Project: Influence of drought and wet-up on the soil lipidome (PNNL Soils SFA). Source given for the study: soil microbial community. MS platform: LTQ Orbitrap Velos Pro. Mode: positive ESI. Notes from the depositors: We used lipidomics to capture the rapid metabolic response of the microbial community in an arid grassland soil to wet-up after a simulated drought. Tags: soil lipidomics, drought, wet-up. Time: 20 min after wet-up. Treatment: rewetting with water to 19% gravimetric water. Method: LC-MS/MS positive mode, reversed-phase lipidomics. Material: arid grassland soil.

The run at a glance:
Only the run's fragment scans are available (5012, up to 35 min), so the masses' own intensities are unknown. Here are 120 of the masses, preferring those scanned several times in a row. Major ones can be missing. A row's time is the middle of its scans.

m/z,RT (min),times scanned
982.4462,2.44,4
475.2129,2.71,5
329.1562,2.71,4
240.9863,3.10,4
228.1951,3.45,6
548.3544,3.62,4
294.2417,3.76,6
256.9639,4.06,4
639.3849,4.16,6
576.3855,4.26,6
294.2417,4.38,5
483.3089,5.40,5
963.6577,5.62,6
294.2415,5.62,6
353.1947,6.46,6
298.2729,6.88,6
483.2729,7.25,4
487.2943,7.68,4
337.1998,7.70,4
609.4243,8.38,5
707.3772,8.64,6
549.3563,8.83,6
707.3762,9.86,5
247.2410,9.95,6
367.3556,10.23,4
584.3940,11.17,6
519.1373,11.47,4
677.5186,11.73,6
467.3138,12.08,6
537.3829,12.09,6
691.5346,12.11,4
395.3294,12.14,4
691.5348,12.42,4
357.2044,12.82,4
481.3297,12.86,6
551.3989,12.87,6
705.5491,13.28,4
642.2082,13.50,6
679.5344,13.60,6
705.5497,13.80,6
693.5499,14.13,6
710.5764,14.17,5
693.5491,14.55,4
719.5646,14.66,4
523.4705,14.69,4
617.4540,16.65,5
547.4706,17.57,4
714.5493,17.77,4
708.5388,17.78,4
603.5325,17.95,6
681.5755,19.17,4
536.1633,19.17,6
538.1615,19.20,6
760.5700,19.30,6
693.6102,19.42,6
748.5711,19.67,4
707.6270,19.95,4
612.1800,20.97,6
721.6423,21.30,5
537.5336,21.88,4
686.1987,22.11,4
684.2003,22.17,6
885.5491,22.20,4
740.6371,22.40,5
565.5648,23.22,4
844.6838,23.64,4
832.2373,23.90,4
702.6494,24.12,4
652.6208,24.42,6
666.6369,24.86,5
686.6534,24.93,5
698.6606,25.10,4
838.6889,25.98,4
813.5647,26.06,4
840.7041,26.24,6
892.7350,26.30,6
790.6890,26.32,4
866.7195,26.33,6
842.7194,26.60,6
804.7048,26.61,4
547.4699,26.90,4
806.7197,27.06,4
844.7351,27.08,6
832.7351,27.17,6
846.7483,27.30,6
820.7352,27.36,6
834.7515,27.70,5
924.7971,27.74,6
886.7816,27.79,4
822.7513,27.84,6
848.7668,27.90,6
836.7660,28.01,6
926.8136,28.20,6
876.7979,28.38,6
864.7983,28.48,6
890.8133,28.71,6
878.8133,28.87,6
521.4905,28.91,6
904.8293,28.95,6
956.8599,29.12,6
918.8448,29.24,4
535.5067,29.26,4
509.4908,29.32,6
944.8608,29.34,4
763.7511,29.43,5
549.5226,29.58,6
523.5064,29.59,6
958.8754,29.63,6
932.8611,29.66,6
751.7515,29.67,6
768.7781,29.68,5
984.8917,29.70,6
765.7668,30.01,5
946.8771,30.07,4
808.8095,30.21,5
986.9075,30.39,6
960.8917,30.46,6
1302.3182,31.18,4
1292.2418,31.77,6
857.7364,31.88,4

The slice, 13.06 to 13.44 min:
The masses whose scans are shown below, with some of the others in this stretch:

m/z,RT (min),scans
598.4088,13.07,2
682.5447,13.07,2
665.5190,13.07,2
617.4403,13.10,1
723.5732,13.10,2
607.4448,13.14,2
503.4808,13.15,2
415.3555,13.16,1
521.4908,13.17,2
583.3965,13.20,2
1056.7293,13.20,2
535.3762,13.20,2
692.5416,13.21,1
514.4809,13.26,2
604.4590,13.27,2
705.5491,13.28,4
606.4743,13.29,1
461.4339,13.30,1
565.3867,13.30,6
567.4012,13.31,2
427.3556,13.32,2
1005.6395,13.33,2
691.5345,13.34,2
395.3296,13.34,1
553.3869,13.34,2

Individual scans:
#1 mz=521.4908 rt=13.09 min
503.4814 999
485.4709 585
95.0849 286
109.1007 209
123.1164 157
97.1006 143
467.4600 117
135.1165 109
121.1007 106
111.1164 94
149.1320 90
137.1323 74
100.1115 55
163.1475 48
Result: The ion is C34H65O3+. Estimated probability 0.95. Class: Fatty Acyls.
Peak formulas, by exact mass: 95.0849 C7H11+; 97.1006 C7H13+; 109.1007 C8H13+; 111.1164 C8H15+; 121.1007 C9H13+; 123.1164 C9H15+; 135.1165 C10H15+; 137.1323 C10H17+; 149.1320 C11H17+; 163.1475 C12H19+; 467.4600 C34H59+ (3 H2O lost); 485.4709 C34H61O+ (2 H2O lost); 503.4814 C34H63O2+ (H2O lost)

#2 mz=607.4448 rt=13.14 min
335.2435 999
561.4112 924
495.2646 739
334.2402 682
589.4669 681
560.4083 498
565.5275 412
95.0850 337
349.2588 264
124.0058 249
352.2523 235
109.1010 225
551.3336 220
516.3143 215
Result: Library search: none. No formula scored well. Small ions: 109.1010 C8H13+, 95.0850 C7H11+.

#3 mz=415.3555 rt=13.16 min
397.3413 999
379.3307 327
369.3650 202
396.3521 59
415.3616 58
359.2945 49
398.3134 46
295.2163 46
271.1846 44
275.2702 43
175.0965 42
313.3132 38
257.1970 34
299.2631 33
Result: Ion formula probably C28H47O2+.

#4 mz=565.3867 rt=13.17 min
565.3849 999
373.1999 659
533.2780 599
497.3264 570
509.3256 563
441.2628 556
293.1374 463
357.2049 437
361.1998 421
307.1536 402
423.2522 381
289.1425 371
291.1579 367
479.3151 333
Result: C36H53O5+; most likely C36H52O5 as [M+H]+. No structure assigned. Estimated probability 0.73.
Peak formulas, by exact mass: 289.1425 C17H21O4+; 291.1579 C17H23O4+; 293.1374 C16H21O5+; 307.1536 C17H23O5+; 357.2049 C22H29O4+; 361.1998 C21H29O5+; 373.1999 C22H29O5+; 423.2522 C27H35O4+; 441.2628 C27H37O5+; 479.3151 C31H43O4+ (C5H10O lost); 497.3264 C31H45O5+ (C5H8 lost); 509.3256 C32H45O5+ (C4H8 lost); 565.3849 precursor

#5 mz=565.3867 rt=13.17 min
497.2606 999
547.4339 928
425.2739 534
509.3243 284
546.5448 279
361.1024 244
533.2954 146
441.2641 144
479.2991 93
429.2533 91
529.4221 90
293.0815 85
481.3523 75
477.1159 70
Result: The ion is C36H53O5+. This scan alone may not settle the call. Some main peaks are unassigned, so the spectrum may be mixed.

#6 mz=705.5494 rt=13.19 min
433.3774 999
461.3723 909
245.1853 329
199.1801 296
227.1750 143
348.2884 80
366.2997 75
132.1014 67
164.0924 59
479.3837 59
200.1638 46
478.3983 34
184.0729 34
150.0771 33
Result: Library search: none. No formula scored well. Small ions: 164.0924 C7H10N5+, 132.1014 C6H14NO2+.

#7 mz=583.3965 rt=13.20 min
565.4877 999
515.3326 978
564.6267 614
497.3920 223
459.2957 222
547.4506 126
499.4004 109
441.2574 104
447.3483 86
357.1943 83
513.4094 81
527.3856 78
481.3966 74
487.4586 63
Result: The ion is C36H55O6+. This scan alone may not settle the call. Some main peaks are unassigned, so the spectrum may be mixed.

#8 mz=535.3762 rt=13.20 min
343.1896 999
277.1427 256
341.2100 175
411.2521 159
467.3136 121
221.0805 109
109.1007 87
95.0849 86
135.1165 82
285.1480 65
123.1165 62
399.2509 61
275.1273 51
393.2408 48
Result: Ion formula probably C35H51O4+. Estimated probability 0.76.
Peak formulas, by exact mass: 95.0849 C7H11+; 109.1007 C8H13+; 123.1165 C9H15+; 135.1165 C10H15+; 221.0805 C12H13O4+; 275.1273 C16H19O4+; 277.1427 C16H21O4+; 285.1480 C18H21O3+; 341.2100 C22H29O3+; 343.1896 C21H27O4+; 393.2408 C26H33O3+; 399.2509 C25H35O4+; 411.2521 C26H35O4+; 467.3136 C30H43O4+ (C5H8 lost)

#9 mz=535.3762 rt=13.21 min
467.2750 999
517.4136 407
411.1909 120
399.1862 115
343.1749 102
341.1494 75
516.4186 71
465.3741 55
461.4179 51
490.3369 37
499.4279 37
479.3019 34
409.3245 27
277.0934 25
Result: Ion formula probably C35H51O4+. This scan alone may not settle the call. Some main peaks are unassigned, so the spectrum may be mixed.

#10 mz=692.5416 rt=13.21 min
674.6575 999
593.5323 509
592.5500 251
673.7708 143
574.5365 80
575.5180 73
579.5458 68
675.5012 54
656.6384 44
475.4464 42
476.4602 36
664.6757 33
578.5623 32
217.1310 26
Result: Likely inorganic or metal-containing ion. Estimated probability 0.65.

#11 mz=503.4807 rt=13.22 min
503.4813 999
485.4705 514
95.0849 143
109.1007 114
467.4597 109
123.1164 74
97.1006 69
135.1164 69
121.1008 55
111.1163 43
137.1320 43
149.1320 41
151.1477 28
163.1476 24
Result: The ion is C34H63O2+. Estimated probability 0.92.
Peak formulas, by exact mass: 95.0849 C7H11+; 97.1006 C7H13+; 109.1007 C8H13+; 111.1163 C8H15+; 121.1008 C9H13+; 123.1164 C9H15+; 135.1164 C10H15+; 137.1320 C10H17+; 149.1320 C11H17+; 151.1477 C11H19+; 163.1476 C12H19+; 467.4597 C34H59+ (2 H2O lost); 485.4705 C34H61O+ (H2O lost); 503.4813 precursor

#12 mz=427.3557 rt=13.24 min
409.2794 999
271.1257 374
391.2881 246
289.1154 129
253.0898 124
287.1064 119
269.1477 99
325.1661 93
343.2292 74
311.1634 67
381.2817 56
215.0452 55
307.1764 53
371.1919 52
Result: The ion is C29H47O2+. This scan alone may not settle the call. Some main peaks are unassigned, so the spectrum may be mixed.

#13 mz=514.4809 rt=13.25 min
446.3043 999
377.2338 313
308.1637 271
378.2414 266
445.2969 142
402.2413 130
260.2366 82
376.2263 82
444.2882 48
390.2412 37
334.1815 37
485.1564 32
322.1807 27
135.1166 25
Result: Ion formula probably C31H64NO4+. This scan alone may not settle the call. Some main peaks are unassigned, so the spectrum may be mixed.

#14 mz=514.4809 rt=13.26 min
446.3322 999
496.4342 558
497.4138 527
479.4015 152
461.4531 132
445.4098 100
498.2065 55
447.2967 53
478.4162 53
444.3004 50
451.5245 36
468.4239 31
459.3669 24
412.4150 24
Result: Ion formula probably C31H64NO4+. This scan alone may not settle the call. Some main peaks are unassigned, so the spectrum may be mixed.

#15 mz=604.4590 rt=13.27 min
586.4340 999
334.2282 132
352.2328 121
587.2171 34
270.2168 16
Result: The ion is C33H66NO6S+. This scan alone may not settle the call. Some main peaks are unassigned, so the spectrum may be mixed.

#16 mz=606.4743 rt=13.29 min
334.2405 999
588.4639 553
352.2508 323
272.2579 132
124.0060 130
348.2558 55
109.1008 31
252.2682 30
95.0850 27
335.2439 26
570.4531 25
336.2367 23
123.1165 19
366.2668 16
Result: C33H68NO6S+; most likely C33H67NO6S as [M+H]+. No structure assigned. Estimated probability 0.83. Class: Fatty Acyls.
Peak formulas, by exact mass: 124.0060 C2H6NO3S+; 272.2579 C16H34NO2+; 334.2405 C17H36NO3S+; 348.2558 C18H38NO3S+; 352.2508 C17H38NO4S+; 588.4639 C33H66NO5S+ (H2O lost)
Possible structures for C33H67NO6S [M+H]+ (probability): CC(C)CCCCCCCCCCCC(O)C(=O)NC(CS(=O)(=O)O)C(O)CCCCCCCCCCCC(C)C (in silico) 7%; CCCCCCCCCCCCCCC(O)C(=O)NC(CS(=O)(=O)O)C(O)CCCCCCCCCCCCCC 4%; none of these 89%

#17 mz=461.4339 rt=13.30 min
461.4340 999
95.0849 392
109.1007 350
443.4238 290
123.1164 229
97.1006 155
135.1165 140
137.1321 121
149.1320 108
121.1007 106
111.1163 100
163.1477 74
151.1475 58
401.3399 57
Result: Ion formula probably C31H57O2+. Estimated probability 0.75.
Peak formulas, by exact mass: 95.0849 C7H11+; 97.1006 C7H13+; 109.1007 C8H13+; 111.1163 C8H15+; 121.1007 C9H13+; 123.1164 C9H15+; 135.1165 C10H15+; 137.1321 C10H17+; 149.1320 C11H17+; 151.1475 C11H19+; 163.1477 C12H19+; 443.4238 C31H55O+ (H2O lost); 461.4340 precursor

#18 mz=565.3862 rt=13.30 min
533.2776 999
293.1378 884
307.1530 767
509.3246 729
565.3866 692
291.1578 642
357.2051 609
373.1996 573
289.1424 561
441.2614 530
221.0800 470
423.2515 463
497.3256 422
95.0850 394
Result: C36H53O5+; most likely C36H52O5 as [M+H]+. No structure assigned. Estimated probability 0.72.
Peak formulas, by exact mass: 95.0850 C7H11+; 221.0800 C12H13O4+; 289.1424 C17H21O4+; 291.1578 C17H23O4+; 293.1378 C16H21O5+; 307.1530 C17H23O5+; 357.2051 C22H29O4+; 373.1996 C22H29O5+; 423.2515 C27H35O4+; 441.2614 C27H37O5+; 497.3256 C31H45O5+ (C5H8 lost); 509.3246 C32H45O5+ (C4H8 lost); 565.3866 precursor

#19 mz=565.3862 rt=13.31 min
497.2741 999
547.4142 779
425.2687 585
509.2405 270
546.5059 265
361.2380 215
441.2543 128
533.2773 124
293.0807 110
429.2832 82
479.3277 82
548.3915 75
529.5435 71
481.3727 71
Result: The ion is C36H53O5+. This scan alone may not settle the call. Some main peaks are unassigned, so the spectrum may be mixed.

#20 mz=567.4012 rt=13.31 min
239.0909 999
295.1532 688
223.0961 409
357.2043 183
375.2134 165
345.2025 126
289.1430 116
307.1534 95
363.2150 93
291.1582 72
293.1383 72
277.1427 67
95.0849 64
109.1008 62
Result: Tentatively Furoadhyperforin B, CCC(C)C(=O)C12C(=O)C3=C(OC(C(C)(C)O)C3)C(CC=C(C)C)(CC(CC=C(C)C)C1(C)CCC=C(C)C)C2=O or a related isomer (C36H54O5, [M+H]+). Estimated probability 0.52.
Peak formulas, by exact mass: 95.0849 C7H11+; 109.1008 C8H13+; 223.0961 C12H15O4+; 239.0909 C12H15O5+; 277.1427 C16H21O4+; 289.1430 C17H21O4+; 291.1582 C17H23O4+; 293.1383 C16H21O5+; 295.1532 C16H23O5+; 307.1534 C17H23O5+; 357.2043 C22H29O4+; 363.2150 C21H31O5+

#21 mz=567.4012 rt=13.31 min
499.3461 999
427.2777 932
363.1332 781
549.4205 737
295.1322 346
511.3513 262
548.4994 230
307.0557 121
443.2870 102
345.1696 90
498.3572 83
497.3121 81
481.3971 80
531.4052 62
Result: Ion formula probably C36H55O5+. Some main peaks are unassigned, so the spectrum may be mixed.

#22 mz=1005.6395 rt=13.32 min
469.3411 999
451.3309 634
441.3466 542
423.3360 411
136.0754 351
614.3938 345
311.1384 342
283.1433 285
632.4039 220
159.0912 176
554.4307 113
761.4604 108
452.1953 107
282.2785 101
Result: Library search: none. No formula scored well. Small ions: 159.0912 C10H11N2+, 136.0754 C8H10NO+. Commonly read as 159.0912 (tryptophan immonium), 136.0754 (tyrosine immonium), though other structures fit.

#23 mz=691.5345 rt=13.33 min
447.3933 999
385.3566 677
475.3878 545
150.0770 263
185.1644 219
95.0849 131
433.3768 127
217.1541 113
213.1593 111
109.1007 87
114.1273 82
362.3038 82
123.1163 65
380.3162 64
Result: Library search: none. Ranked ion formulas (unconfirmed): C39H71N4O6+ 0.14. Small ions: 150.0770 C6H8N5+, 123.1163 C9H15+, 114.1273 C7H16N+, 109.1007 C8H13+, 95.0849 C7H11+.

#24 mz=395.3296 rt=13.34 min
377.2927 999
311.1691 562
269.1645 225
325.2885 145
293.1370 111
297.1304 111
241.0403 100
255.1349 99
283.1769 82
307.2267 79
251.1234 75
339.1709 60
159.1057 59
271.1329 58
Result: Ion formula probably C28H43O+. This scan alone may not settle the call. Some main peaks are unassigned, so the spectrum may be mixed.

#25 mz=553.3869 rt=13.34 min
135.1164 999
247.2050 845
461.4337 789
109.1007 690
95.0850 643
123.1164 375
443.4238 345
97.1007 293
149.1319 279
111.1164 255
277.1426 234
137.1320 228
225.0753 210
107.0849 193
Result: C35H53O5+; most likely C35H52O5 as [M+H]+. No structure assigned. Estimated probability 0.77.
Peak formulas, by exact mass: 95.0850 C7H11+; 97.1007 C7H13+; 107.0849 C8H11+; 109.1007 C8H13+; 111.1164 C8H15+; 123.1164 C9H15+; 135.1164 C10H15+; 137.1320 C10H17+; 149.1319 C11H17+; 225.0753 C11H13O5+; 247.2050 C17H27O+; 277.1426 C16H21O4+

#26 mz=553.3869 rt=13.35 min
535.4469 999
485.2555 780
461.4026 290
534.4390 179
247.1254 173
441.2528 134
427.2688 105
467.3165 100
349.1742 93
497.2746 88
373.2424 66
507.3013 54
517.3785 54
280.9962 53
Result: The ion is C35H53O5+. This scan alone may not settle the call. Some main peaks are unassigned, so the spectrum may be mixed.

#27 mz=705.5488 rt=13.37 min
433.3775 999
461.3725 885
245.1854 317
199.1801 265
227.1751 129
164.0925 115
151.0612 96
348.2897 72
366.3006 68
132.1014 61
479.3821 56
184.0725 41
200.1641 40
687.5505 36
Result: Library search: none. No formula scored well. Small ions: 164.0925 C7H10N5+, 132.1014 C6H14NO2+.

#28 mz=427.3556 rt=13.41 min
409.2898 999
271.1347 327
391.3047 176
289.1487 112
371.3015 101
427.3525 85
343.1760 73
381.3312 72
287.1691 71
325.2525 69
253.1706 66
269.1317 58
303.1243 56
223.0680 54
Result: Ion formula probably C29H47O2+. This scan alone may not settle the call. Some main peaks are unassigned, so the spectrum may be mixed.

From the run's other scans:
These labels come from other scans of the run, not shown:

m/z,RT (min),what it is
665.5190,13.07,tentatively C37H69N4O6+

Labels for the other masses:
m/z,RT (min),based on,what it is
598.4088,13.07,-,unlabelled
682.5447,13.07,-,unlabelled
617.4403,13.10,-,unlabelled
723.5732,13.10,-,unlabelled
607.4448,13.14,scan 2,unlabelled
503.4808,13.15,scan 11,C34H63O2+
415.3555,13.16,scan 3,tentatively C28H47O2+
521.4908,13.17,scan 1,C34H65O3+
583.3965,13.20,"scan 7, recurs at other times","probably C36H55O6+ (the spectrum may be mixed) (perhaps background, or a peak's tail)"
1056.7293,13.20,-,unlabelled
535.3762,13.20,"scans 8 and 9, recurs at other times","tentatively C35H51O4+ (perhaps background, or a peak's tail)"
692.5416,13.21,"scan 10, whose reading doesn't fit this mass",unlabelled
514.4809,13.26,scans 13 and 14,tentatively C31H64NO4+ (the spectrum may be mixed)
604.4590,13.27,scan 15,probably C33H66NO6S+ (the spectrum may be mixed)
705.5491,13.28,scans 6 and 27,unlabelled
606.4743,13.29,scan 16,probably C33H67NO6S [M+H]+
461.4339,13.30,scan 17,tentatively C31H57O2+
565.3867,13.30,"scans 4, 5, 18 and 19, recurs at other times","probably C36H52O5 [M+H]+ (perhaps background, or a peak's tail)"
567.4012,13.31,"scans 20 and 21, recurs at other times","tentatively Furoadhyperforin B or an isomer, C36H54O5 [M+H]+ (perhaps background, or a peak's tail)"
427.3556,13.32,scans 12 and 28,probably C29H47O2+ (the spectrum may be mixed)
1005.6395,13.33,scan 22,unlabelled
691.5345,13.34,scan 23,unlabelled
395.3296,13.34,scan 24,tentatively C28H43O+ (the spectrum may be mixed)
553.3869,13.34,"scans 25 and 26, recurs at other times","probably C35H52O5 [M+H]+ (perhaps background, or a peak's tail)"